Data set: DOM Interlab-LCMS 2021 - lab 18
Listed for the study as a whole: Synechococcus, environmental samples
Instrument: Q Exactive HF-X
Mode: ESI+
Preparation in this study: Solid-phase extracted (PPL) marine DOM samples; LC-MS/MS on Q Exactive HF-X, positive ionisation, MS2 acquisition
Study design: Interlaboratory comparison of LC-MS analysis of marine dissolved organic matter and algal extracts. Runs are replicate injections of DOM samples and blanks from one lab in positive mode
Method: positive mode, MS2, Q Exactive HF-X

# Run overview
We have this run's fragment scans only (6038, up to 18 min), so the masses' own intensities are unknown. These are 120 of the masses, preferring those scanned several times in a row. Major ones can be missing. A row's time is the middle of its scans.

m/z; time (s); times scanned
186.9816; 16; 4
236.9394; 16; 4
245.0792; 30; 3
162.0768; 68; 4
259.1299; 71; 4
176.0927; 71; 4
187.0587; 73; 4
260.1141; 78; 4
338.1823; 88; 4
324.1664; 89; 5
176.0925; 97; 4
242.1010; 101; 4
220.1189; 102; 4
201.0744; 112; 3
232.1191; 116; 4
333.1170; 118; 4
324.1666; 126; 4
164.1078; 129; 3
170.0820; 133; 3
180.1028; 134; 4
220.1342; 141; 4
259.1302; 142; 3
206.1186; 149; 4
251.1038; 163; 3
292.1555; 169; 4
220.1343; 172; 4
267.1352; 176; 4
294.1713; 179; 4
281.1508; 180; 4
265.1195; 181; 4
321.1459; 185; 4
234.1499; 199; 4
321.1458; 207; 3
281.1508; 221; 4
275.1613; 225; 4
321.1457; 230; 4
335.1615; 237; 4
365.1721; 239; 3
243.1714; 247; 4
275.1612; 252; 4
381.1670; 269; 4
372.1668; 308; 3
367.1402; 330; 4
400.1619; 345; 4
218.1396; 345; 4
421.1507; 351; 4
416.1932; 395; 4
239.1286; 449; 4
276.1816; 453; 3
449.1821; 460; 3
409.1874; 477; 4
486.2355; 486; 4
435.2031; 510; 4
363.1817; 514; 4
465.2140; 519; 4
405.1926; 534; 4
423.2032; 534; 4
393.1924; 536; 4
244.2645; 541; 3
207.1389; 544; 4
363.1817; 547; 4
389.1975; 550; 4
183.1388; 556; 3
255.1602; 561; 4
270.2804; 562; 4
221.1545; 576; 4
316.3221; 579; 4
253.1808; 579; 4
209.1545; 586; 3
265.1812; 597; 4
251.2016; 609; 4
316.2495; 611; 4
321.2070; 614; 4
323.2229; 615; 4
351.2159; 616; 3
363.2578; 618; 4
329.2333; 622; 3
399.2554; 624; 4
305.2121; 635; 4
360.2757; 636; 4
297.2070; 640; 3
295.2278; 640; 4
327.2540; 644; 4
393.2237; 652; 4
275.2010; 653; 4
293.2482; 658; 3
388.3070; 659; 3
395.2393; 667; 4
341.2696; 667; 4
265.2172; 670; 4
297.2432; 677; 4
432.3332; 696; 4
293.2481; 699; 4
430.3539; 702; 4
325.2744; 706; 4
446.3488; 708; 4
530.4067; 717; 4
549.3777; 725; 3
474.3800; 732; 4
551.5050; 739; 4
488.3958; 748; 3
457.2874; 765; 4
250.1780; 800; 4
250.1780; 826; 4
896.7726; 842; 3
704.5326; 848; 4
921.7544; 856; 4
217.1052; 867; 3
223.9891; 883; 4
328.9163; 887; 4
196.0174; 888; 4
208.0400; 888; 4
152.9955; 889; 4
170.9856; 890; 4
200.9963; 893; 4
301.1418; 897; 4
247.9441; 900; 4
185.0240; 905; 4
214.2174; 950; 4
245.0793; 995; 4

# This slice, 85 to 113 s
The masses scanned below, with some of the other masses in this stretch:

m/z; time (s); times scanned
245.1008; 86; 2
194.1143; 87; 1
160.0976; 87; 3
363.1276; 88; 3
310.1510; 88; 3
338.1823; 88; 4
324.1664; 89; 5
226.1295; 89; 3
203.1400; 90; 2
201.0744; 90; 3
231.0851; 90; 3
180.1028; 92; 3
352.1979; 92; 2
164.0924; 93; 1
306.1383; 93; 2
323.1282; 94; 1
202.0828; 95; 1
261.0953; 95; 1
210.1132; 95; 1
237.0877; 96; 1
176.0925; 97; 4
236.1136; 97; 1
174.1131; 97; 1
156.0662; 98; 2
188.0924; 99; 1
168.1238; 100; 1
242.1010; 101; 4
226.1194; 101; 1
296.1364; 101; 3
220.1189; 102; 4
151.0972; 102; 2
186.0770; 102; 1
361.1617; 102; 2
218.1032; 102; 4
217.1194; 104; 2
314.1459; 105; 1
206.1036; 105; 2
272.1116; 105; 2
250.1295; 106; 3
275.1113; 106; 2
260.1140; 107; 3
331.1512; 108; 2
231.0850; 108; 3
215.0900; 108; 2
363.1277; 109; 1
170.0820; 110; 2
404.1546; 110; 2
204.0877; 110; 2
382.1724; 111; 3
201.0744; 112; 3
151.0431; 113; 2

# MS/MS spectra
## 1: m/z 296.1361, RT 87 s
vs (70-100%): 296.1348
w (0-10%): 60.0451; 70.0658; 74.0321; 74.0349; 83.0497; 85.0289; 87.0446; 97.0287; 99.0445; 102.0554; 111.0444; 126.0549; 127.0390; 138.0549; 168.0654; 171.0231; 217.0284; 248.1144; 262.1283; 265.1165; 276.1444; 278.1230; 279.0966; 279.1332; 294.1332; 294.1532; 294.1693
Small ions: 102.0554 C4H8NO2+, 99.0445 C5H7O2+, 87.0446 C4H7O2+, 85.0289 C4H5O2+, 83.0497 C5H7O+, 70.0658 C4H8N+, 60.0451 C2H6NO+. Often a marker: 70.0658 (proline immonium); isomers are possible.

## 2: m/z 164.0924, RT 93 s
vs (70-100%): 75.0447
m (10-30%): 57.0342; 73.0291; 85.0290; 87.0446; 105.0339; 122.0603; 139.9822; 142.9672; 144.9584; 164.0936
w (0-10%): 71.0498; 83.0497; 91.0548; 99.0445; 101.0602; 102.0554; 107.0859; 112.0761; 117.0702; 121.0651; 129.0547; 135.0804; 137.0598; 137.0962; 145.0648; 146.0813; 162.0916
Ion formula C6H14NO4+; adduct and structure open.
Peaks: 164.0936 C6H14NO4+ precursor; 129.0547 C6H9O3+ (loss of H2O + NH3); 101.0602 C5H9O2+ (loss of CH5NO2); 99.0445 C5H7O2+; 87.0446 C4H7O2+ (loss of C2H7NO2); 85.0290 C4H5O2+; 83.0497 C5H7O+; 75.0447 C3H7O2+ (loss of C3H7NO2); 73.0291 C3H5O2+ (loss of C3H9NO2); 71.0498 C4H7O+ (loss of C2H7NO3); 57.0342 C3H5O+

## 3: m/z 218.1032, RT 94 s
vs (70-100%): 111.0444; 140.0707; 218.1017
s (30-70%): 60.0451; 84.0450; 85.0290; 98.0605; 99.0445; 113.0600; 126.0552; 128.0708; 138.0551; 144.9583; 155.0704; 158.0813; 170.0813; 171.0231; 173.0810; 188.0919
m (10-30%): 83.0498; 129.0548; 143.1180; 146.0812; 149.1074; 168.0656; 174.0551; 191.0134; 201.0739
C9H16NO5+; most likely C9H15NO5 as [M+H]+. No structure assigned.
Peaks: 218.1017 C9H16NO5+ precursor; 188.0919 C8H14NO4+ (loss of CH2O); 173.0810 C8H13O4+ (loss of CH3NO); 170.0813 C8H12NO3+ (loss of CH4O2); 168.0656 C8H10NO3+; 158.0813 C7H12NO3+ (loss of C2H4O2); 155.0704 C8H11O3+ (loss of CH5NO2); 146.0812 C6H12NO3+ (loss of C3H4O2); 140.0707 C7H10NO2+ (loss of C2H6O3); 138.0551 C7H8NO2+; 129.0548 C6H9O3+ (loss of C3H7NO2); 128.0708 C6H10NO2+ (loss of C3H6O3); 126.0552 C6H8NO2+ (loss of C3H8O3); 113.0600 C6H9O2+; 111.0444 C6H7O2+; 99.0445 C5H7O2+; 98.0605 C5H8NO+; 85.0290 C4H5O2+; 84.0450 C4H6NO+; 83.0498 C5H7O+; 60.0451 C2H6NO+

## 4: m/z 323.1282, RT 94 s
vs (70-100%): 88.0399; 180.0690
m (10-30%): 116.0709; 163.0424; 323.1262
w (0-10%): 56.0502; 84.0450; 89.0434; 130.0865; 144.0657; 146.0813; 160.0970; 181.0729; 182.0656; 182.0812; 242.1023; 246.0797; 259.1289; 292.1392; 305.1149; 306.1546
C12H23N2O6S+; most likely C12H22N2O6S as [M+H]+. No structure assigned. Class: Carboxylic acids and derivatives.
Peaks: 323.1262 C12H23N2O6S+ precursor; 259.1289 C11H19N2O5+ (loss of CH4OS); 242.1023 C11H16NO5+; 182.0812 C9H12NO3+; 180.0690 C6H14NO3S+; 163.0424 C6H11O3S+; 144.0657 C6H10NO3+; 130.0865 C6H12NO2+; 116.0709 C5H10NO2+; 88.0399 C3H6NO2+; 84.0450 C4H6NO+; 56.0502 C3H6N+
Candidates for C12H22N2O6S [M+H]+, with the chance of each: 0.12 COC(=O)C(N)CCC(=O)NC(CC[S+](C)[O-])C(=O)OC (in silico); 0.88 none of these

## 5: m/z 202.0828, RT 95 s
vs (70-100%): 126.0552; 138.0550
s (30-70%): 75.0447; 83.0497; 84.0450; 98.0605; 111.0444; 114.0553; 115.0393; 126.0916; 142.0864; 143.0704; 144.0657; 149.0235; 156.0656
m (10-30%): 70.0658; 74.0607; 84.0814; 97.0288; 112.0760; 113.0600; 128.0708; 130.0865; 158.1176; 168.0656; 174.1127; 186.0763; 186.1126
Tentative composition C7H12N3O4+.
Peaks: 144.0657 C6H10NO3+ (loss of CH2N2O); 130.0865 C6H12NO2+ (loss of CN2O2); 128.0708 C6H10NO2+ (loss of CH2N2O2); 126.0552 C6H8NO2+ (loss of CH4N2O2); 115.0393 C5H7O3+ (loss of C2H5N3O); 114.0553 C5H8NO2+ (loss of C2H4N2O2); 113.0600 C6H9O2+ (loss of CH3N3O2); 112.0760 C6H10NO+ (loss of CH2N2O3); 111.0444 C6H7O2+ (loss of CH5N3O2); 98.0605 C5H8NO+; 97.0288 C5H5O2+; 84.0814 C5H10N+; 84.0450 C4H6NO+; 83.0497 C5H7O+; 75.0447 C3H7O2+; 74.0607 C3H8NO+; 70.0658 C4H8N+

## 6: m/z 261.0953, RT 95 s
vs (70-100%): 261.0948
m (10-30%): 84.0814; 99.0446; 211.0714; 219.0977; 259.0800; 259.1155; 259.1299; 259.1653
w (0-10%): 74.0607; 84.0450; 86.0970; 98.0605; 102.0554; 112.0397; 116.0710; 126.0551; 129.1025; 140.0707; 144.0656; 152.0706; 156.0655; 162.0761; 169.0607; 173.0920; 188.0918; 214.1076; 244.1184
Small ions: 169.0607 C7H9N2O3+, 144.0656 C6H10NO3+, 116.0710 C5H10NO2+, 112.0397 C5H6NO2+, 102.0554 C4H8NO2+, 99.0446 C5H7O2+, 98.0605 C5H8NO+, 86.0970 C5H12N+, 84.0814 C5H10N+, 84.0450 C4H6NO+, 74.0607 C3H8NO+. Often a marker: 86.0970 (leucine or isoleucine immonium), 84.0814 (lysine or pipecolate immonium), 84.0450 (glutamate or glutamine fragment); isomers are possible.

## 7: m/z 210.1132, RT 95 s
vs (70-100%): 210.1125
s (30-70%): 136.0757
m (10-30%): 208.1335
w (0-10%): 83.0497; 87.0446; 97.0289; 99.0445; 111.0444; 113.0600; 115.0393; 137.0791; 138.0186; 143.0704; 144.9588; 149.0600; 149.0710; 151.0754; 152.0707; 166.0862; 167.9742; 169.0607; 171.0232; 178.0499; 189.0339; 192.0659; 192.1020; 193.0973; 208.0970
Ion formula C11H16NO3+; adduct and structure open.
Peaks: 210.1125 C11H16NO3+ precursor; 192.1020 C11H14NO2+ (loss of H2O); 166.0862 C9H12NO2+ (loss of C2H4O); 152.0707 C8H10NO2+ (loss of C3H6O); 151.0754 C9H11O2+ (loss of C2H5NO); 149.0600 C9H9O2+ (loss of C2H7NO); 143.0704 C7H11O3+ (loss of C4H5N); 138.0186 C6H4NO3+ (loss of C5H12); 136.0757 C8H10NO+ (loss of C3H6O2); 115.0393 C5H7O3+ (loss of C6H9N); 113.0600 C6H9O2+ (loss of C5H7NO); 111.0444 C6H7O2+ (loss of C5H9NO); 99.0445 C5H7O2+; 97.0289 C5H5O2+; 87.0446 C4H7O2+; 83.0497 C5H7O+

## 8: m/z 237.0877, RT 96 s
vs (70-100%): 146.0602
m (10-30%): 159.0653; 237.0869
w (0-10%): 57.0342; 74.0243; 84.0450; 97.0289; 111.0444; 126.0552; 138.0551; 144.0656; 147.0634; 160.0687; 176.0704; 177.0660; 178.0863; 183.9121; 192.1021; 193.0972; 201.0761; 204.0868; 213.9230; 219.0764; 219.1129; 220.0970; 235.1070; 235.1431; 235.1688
Tentative composition C11H13N2O4+.
Peaks: 237.0869 C11H13N2O4+ precursor; 177.0660 C9H9N2O2+ (loss of C2H4O2); 159.0653 C7H11O4+ (loss of C4H2N2); 146.0602 C9H8NO+ (loss of C2H5NO3); 138.0551 C7H8NO2+ (loss of C4H5NO2); 126.0552 C6H8NO2+
Candidates for C11H12N2O4 [M+H]+, with the chance of each: 0.19 Formylkynurenine, NC(CC(=O)c1ccccc1NC=O)C(=O)O; 0.04 3-(3-hydroxy-2-oxo-2,3-dihydro-1H-indol-3-yl)-alanine, NC(CC1(O)C(=O)Nc2ccccc21)C(=O)O; 0.77 none of these

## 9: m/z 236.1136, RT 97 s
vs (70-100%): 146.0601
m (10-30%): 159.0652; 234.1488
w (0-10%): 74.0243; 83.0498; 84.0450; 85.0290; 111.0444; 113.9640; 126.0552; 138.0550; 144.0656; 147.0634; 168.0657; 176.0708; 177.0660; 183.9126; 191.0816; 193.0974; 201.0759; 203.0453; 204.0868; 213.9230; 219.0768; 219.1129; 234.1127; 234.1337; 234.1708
Tentative composition C9H18NO6+.
Peaks: 204.0868 C8H14NO5+ (loss of CH4O); 159.0652 C7H11O4+ (loss of C2H7NO2); 146.0601 C9H8NO+; 138.0550 C7H8NO2+; 126.0552 C6H8NO2+
Candidates, with the chance of each: 0.09 triacetin, CC(=O)OCC(COC(C)=O)OC(C)=O as [M+NH4]+; 0.04 Methyl 2-acetamido-2-deoxy-glucopyranoside, COC1OC(CO)C(O)C(O)C1NC(C)=O as [M+H]+; 0.87 none of these

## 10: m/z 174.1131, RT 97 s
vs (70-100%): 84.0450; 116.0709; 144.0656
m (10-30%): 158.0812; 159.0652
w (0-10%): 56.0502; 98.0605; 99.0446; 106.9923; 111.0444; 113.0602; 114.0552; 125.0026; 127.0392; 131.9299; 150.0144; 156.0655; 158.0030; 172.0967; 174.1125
Ion formula C8H16NO3+; adduct and structure open.
Peaks: 174.1125 C8H16NO3+ precursor; 158.0812 C7H12NO3+ (loss of CH4); 144.0656 C6H10NO3+ (loss of C2H6); 116.0709 C5H10NO2+ (loss of C3H6O); 98.0605 C5H8NO+ (loss of C3H8O2); 84.0450 C4H6NO+ (loss of C4H10O2); 56.0502 C3H6N+

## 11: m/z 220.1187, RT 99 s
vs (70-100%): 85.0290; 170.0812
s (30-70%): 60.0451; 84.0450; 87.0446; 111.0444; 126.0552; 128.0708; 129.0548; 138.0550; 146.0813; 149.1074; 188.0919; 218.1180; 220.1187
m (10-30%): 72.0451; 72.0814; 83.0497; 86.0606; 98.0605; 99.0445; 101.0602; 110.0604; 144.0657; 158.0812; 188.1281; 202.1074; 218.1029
C9H18NO5+; most likely C9H17NO5 as [M+H]+. No structure assigned. Class: Organooxygen compounds.
Peaks: 220.1187 C9H18NO5+ precursor; 202.1074 C9H16NO4+ (loss of H2O); 188.0919 C8H14NO4+ (loss of CH4O); 170.0812 C8H12NO3+; 158.0812 C7H12NO3+ (loss of C2H6O2); 146.0813 C6H12NO3+ (loss of C3H6O2); 144.0657 C6H10NO3+ (loss of C3H8O2); 138.0550 C7H8NO2+; 129.0548 C6H9O3+ (loss of C3H9NO2); 128.0708 C6H10NO2+ (loss of C3H8O3); 126.0552 C6H8NO2+; 111.0444 C6H7O2+; 110.0604 C6H8NO+; 101.0602 C5H9O2+; 99.0445 C5H7O2+; 98.0605 C5H8NO+; 87.0446 C4H7O2+; 86.0606 C4H8NO+; 85.0290 C4H5O2+; 84.0450 C4H6NO+; 83.0497 C5H7O+; 72.0814 C4H10N+; 72.0451 C3H6NO+; 60.0451 C2H6NO+

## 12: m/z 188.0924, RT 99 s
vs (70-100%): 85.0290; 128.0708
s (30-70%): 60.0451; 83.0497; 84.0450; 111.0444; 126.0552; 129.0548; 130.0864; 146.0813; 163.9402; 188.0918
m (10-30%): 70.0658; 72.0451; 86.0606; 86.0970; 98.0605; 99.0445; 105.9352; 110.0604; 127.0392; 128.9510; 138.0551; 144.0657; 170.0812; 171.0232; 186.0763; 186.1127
Ion formula C8H14NO4+; adduct and structure open. Possibly formed in the source.
Peaks: 188.0918 C8H14NO4+ precursor; 170.0812 C8H12NO3+ (loss of H2O); 146.0813 C6H12NO3+ (loss of C2H2O); 144.0657 C6H10NO3+ (loss of C2H4O); 138.0551 C7H8NO2+; 130.0864 C6H12NO2+ (loss of C2H2O2); 129.0548 C6H9O3+ (loss of C2H5NO); 128.0708 C6H10NO2+ (loss of C2H4O2); 127.0392 C6H7O3+ (loss of C2H7NO); 126.0552 C6H8NO2+ (loss of C2H6O2); 111.0444 C6H7O2+ (loss of C2H7NO2); 110.0604 C6H8NO+ (loss of C2H6O3); 99.0445 C5H7O2+ (loss of C3H7NO2); 98.0605 C5H8NO+ (loss of C3H6O3); 86.0970 C5H12N+; 86.0606 C4H8NO+; 85.0290 C4H5O2+; 84.0450 C4H6NO+; 83.0497 C5H7O+; 72.0451 C3H6NO+; 70.0658 C4H8N+; 60.0451 C2H6NO+

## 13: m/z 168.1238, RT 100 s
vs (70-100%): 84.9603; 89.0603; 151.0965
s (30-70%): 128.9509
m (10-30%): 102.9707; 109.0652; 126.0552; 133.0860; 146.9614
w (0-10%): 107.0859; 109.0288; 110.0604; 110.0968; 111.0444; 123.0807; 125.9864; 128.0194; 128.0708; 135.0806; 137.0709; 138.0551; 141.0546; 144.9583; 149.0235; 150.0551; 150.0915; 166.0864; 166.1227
C6H18NO4+; most likely C6H14O4 as [M+NH4]+. No structure assigned.
Peaks: 151.0965 C6H15O4+ (loss of NH3); 133.0860 C6H13O3+ (loss of H2O + NH3); 89.0603 C4H9O2+
Candidates for C6H14O4 [M+NH4]+, with the chance of each: 0.13 Triethylene glycol, OCCOCCOCCO; 0.87 none of these

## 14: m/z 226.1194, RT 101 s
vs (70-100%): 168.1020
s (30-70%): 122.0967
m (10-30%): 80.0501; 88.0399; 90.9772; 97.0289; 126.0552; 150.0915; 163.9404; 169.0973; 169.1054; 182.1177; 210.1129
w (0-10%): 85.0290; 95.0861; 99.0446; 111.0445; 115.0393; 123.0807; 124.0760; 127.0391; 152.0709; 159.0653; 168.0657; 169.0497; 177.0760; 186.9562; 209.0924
Tentative composition C10H16N3O3+.
Peaks: 209.0924 C10H13N2O3+ (loss of NH3); 169.0973 C8H13N2O2+ (loss of C2H3NO); 168.1020 C9H14NO2+ (loss of CH2N2O); 168.0657 C8H10NO3+ (loss of C2H6N2); 152.0709 C8H10NO2+ (loss of C2H6N2O); 150.0915 C9H12NO+ (loss of CH4N2O2); 127.0391 C6H7O3+ (loss of C4H9N3); 126.0552 C6H8NO2+; 124.0760 C7H10NO+; 123.0807 C8H11O+; 122.0967 C8H12N+; 115.0393 C5H7O3+; 111.0445 C6H7O2+; 99.0446 C5H7O2+; 97.0289 C5H5O2+; 95.0861 C7H11+; 88.0399 C3H6NO2+; 85.0290 C4H5O2+; 80.0501 C5H6N+

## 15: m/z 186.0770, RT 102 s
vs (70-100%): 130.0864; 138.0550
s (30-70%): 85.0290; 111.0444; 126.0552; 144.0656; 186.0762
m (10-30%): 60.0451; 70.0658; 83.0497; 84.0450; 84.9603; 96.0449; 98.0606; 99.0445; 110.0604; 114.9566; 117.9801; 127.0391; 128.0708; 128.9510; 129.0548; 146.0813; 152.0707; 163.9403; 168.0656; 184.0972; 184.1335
Ion formula C8H12NO4+; adduct and structure open.
Peaks: 186.0762 C8H12NO4+ precursor; 168.0656 C8H10NO3+ (loss of H2O); 144.0656 C6H10NO3+ (loss of C2H2O); 138.0550 C7H8NO2+ (loss of CH4O2); 130.0864 C6H12NO2+ (loss of C2O2); 129.0548 C6H9O3+ (loss of C2H3NO); 128.0708 C6H10NO2+ (loss of C2H2O2); 127.0391 C6H7O3+ (loss of C2H5NO); 126.0552 C6H8NO2+ (loss of C2H4O2); 111.0444 C6H7O2+ (loss of C2H5NO2); 110.0604 C6H8NO+ (loss of C2H4O3); 99.0445 C5H7O2+ (loss of C3H5NO2); 98.0606 C5H8NO+ (loss of C3H4O3); 96.0449 C5H6NO+ (loss of C3H6O3); 85.0290 C4H5O2+; 84.0450 C4H6NO+; 83.0497 C5H7O+; 70.0658 C4H8N+; 60.0451 C2H6NO+

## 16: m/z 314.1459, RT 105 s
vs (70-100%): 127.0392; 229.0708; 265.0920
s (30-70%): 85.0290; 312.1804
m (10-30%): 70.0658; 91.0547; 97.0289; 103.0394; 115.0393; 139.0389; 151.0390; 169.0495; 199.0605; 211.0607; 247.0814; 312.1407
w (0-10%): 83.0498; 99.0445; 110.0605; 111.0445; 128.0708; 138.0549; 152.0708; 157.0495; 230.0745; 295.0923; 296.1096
C11H24NO9+; most likely C11H20O9 as [M+NH4]+. No structure assigned. Class: Organooxygen compounds.
Peaks: 265.0920 C10H17O8+; 247.0814 C10H15O7+; 229.0708 C10H13O6+; 211.0607 C10H11O5+; 199.0605 C9H11O5+; 169.0495 C8H9O4+; 157.0495 C7H9O4+; 152.0708 C8H10NO2+; 151.0390 C8H7O3+; 139.0389 C7H7O3+; 127.0392 C6H7O3+; 115.0393 C5H7O3+; 111.0445 C6H7O2+; 103.0394 C4H7O3+; 99.0445 C5H7O2+; 97.0289 C5H5O2+; 91.0547 C7H7+; 85.0290 C4H5O2+; 83.0498 C5H7O+
Candidates for C11H20O9 [M+NH4]+, with the chance of each: 0.19 COC(=O)C1(OC)CC(O)C(O)C(C(O)C(O)CO)O1; 0.81 none of these

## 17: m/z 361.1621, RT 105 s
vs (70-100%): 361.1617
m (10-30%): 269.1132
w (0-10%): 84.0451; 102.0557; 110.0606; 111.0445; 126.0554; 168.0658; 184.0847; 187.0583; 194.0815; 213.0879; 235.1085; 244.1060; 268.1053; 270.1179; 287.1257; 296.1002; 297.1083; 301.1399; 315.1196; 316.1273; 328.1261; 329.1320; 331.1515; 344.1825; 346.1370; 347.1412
C15H25N2O8+; most likely C15H24N2O8 as [M+H]+. No structure assigned. Class: Carboxylic acids and derivatives.
Peaks: 361.1617 C15H25N2O8+ precursor; 346.1370 C14H22N2O8+•; 331.1515 C14H23N2O7+ (loss of CH2O); 328.1261 C14H20N2O7+•; 315.1196 C13H19N2O7+ (loss of C2H6O); 301.1399 C13H21N2O6+ (loss of C2H4O2); 297.1083 C13H17N2O6+; 296.1002 C13H16N2O6+•; 287.1257 C12H19N2O6+ (loss of C3H6O2); 269.1132 C12H17N2O5+ (loss of C3H8O3); 268.1053 C12H16N2O5+•; 244.1060 C10H16N2O5+•; 235.1085 C12H15N2O3+; 213.0879 C9H13N2O4+; 194.0815 C10H12NO3+; 168.0658 C8H10NO3+; 126.0554 C6H8NO2+; 111.0445 C6H7O2+; 110.0606 C6H8NO+; 102.0557 C4H8NO2+; 84.0451 C4H6NO+

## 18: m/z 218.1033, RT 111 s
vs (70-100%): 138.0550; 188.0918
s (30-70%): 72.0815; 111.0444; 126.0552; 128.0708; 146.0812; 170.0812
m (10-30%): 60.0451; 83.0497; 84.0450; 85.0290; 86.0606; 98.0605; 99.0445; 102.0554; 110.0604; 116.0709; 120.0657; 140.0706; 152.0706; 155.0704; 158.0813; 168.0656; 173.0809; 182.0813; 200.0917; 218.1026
Ion formula C9H16NO5+; adduct and structure open. Possibly formed in the source.
Peaks: 218.1026 C9H16NO5+ precursor; 200.0917 C9H14NO4+ (loss of H2O); 188.0918 C8H14NO4+ (loss of CH2O); 182.0813 C9H12NO3+ (loss of 2 H2O); 173.0809 C8H13O4+ (loss of CH3NO); 170.0812 C8H12NO3+ (loss of CH4O2); 168.0656 C8H10NO3+; 158.0813 C7H12NO3+ (loss of C2H4O2); 155.0704 C8H11O3+ (loss of CH5NO2); 152.0706 C8H10NO2+; 146.0812 C6H12NO3+ (loss of C3H4O2); 140.0706 C7H10NO2+ (loss of C2H6O3); 138.0550 C7H8NO2+; 128.0708 C6H10NO2+ (loss of C3H6O3); 126.0552 C6H8NO2+ (loss of C3H8O3); 120.0657 C4H10NO3+ (loss of C5H6O2); 116.0709 C5H10NO2+; 111.0444 C6H7O2+; 110.0604 C6H8NO+; 102.0554 C4H8NO2+; 99.0445 C5H7O2+; 98.0605 C5H8NO+; 86.0606 C4H8NO+; 85.0290 C4H5O2+; 84.0450 C4H6NO+; 83.0497 C5H7O+; 72.0815 C4H10N+; 60.0451 C2H6NO+

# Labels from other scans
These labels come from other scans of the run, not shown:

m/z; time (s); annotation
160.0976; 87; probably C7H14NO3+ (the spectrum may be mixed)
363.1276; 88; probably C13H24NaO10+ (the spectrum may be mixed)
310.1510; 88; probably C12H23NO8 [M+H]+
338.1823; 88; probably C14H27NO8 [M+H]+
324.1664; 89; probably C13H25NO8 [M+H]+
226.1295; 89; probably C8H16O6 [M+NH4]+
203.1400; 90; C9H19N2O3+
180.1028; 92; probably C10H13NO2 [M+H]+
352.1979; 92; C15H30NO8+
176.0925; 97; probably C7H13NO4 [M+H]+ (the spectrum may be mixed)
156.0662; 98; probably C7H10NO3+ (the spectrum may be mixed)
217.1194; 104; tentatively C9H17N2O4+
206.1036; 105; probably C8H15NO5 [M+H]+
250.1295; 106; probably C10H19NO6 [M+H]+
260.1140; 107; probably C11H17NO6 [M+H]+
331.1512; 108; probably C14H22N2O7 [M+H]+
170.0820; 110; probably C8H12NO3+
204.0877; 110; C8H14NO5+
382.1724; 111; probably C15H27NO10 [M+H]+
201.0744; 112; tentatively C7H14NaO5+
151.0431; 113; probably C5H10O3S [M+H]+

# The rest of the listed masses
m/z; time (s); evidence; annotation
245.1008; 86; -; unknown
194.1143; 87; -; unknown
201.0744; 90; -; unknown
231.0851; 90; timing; probably [M+Na]+ of the molecule that gives 226.1295 (C8H16O6)
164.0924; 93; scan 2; C6H14NO4+
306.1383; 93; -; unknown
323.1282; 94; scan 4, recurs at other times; probably C12H22N2O6S [M+H]+ (perhaps background, or a peak's tail)
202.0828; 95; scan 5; tentatively C7H12N3O4+
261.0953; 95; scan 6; unknown
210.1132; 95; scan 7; C11H16NO3+
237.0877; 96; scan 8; tentatively C11H13N2O4+
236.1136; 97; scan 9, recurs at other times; tentatively C9H18NO6+ (perhaps background, or a peak's tail)
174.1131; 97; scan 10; C8H16NO3+
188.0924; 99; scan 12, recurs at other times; C8H14NO4+ (perhaps background, or a peak's tail)
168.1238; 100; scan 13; probably C6H14O4 [M+NH4]+
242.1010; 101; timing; probably [M+Na]+ of the molecule that gives 220.1189 (C9H17NO5)
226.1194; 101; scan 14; tentatively C10H16N3O3+
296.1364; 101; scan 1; unknown
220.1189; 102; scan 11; probably C9H17NO5 [M+H]+
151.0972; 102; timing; probably [M+H]+ of the molecule that gives 168.1238 (C6H14O4)
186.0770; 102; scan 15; C8H12NO4+
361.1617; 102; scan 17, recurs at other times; probably C15H24N2O8 [M+H]+ (perhaps background, or a peak's tail)
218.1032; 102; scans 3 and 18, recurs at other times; probably C9H15NO5 [M+H]+ (perhaps background, or a peak's tail)
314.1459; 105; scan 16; probably C11H20O9 [M+NH4]+
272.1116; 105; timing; probably [M+Na]+ of the molecule that gives 250.1295 (C10H19NO6)
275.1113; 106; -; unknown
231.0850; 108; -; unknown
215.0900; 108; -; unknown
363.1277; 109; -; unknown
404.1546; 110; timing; probably [M+Na]+ of the molecule that gives 382.1724 (C15H27NO10)

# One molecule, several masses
- At 89 s, 2 masses probably come from one molecule, C8H16O6: 226.1295 [M+NH4]+ and 231.0851 [M+Na]+.
- At 100 s, 2 masses probably come from one molecule, C6H14O4: 168.1238 [M+NH4]+ and 151.0972 [M+H]+.
- At 102 s, 2 masses probably come from one molecule, C9H17NO5: 220.1189 [M+H]+ and 242.1010 [M+Na]+.
- At 106 s, 2 masses probably come from one molecule, C10H19NO6: 250.1295 [M+H]+ and 272.1116 [M+Na]+.
- At 111 s, 2 masses probably come from one molecule, C15H27NO10: 382.1724 [M+H]+ and 404.1546 [M+Na]+.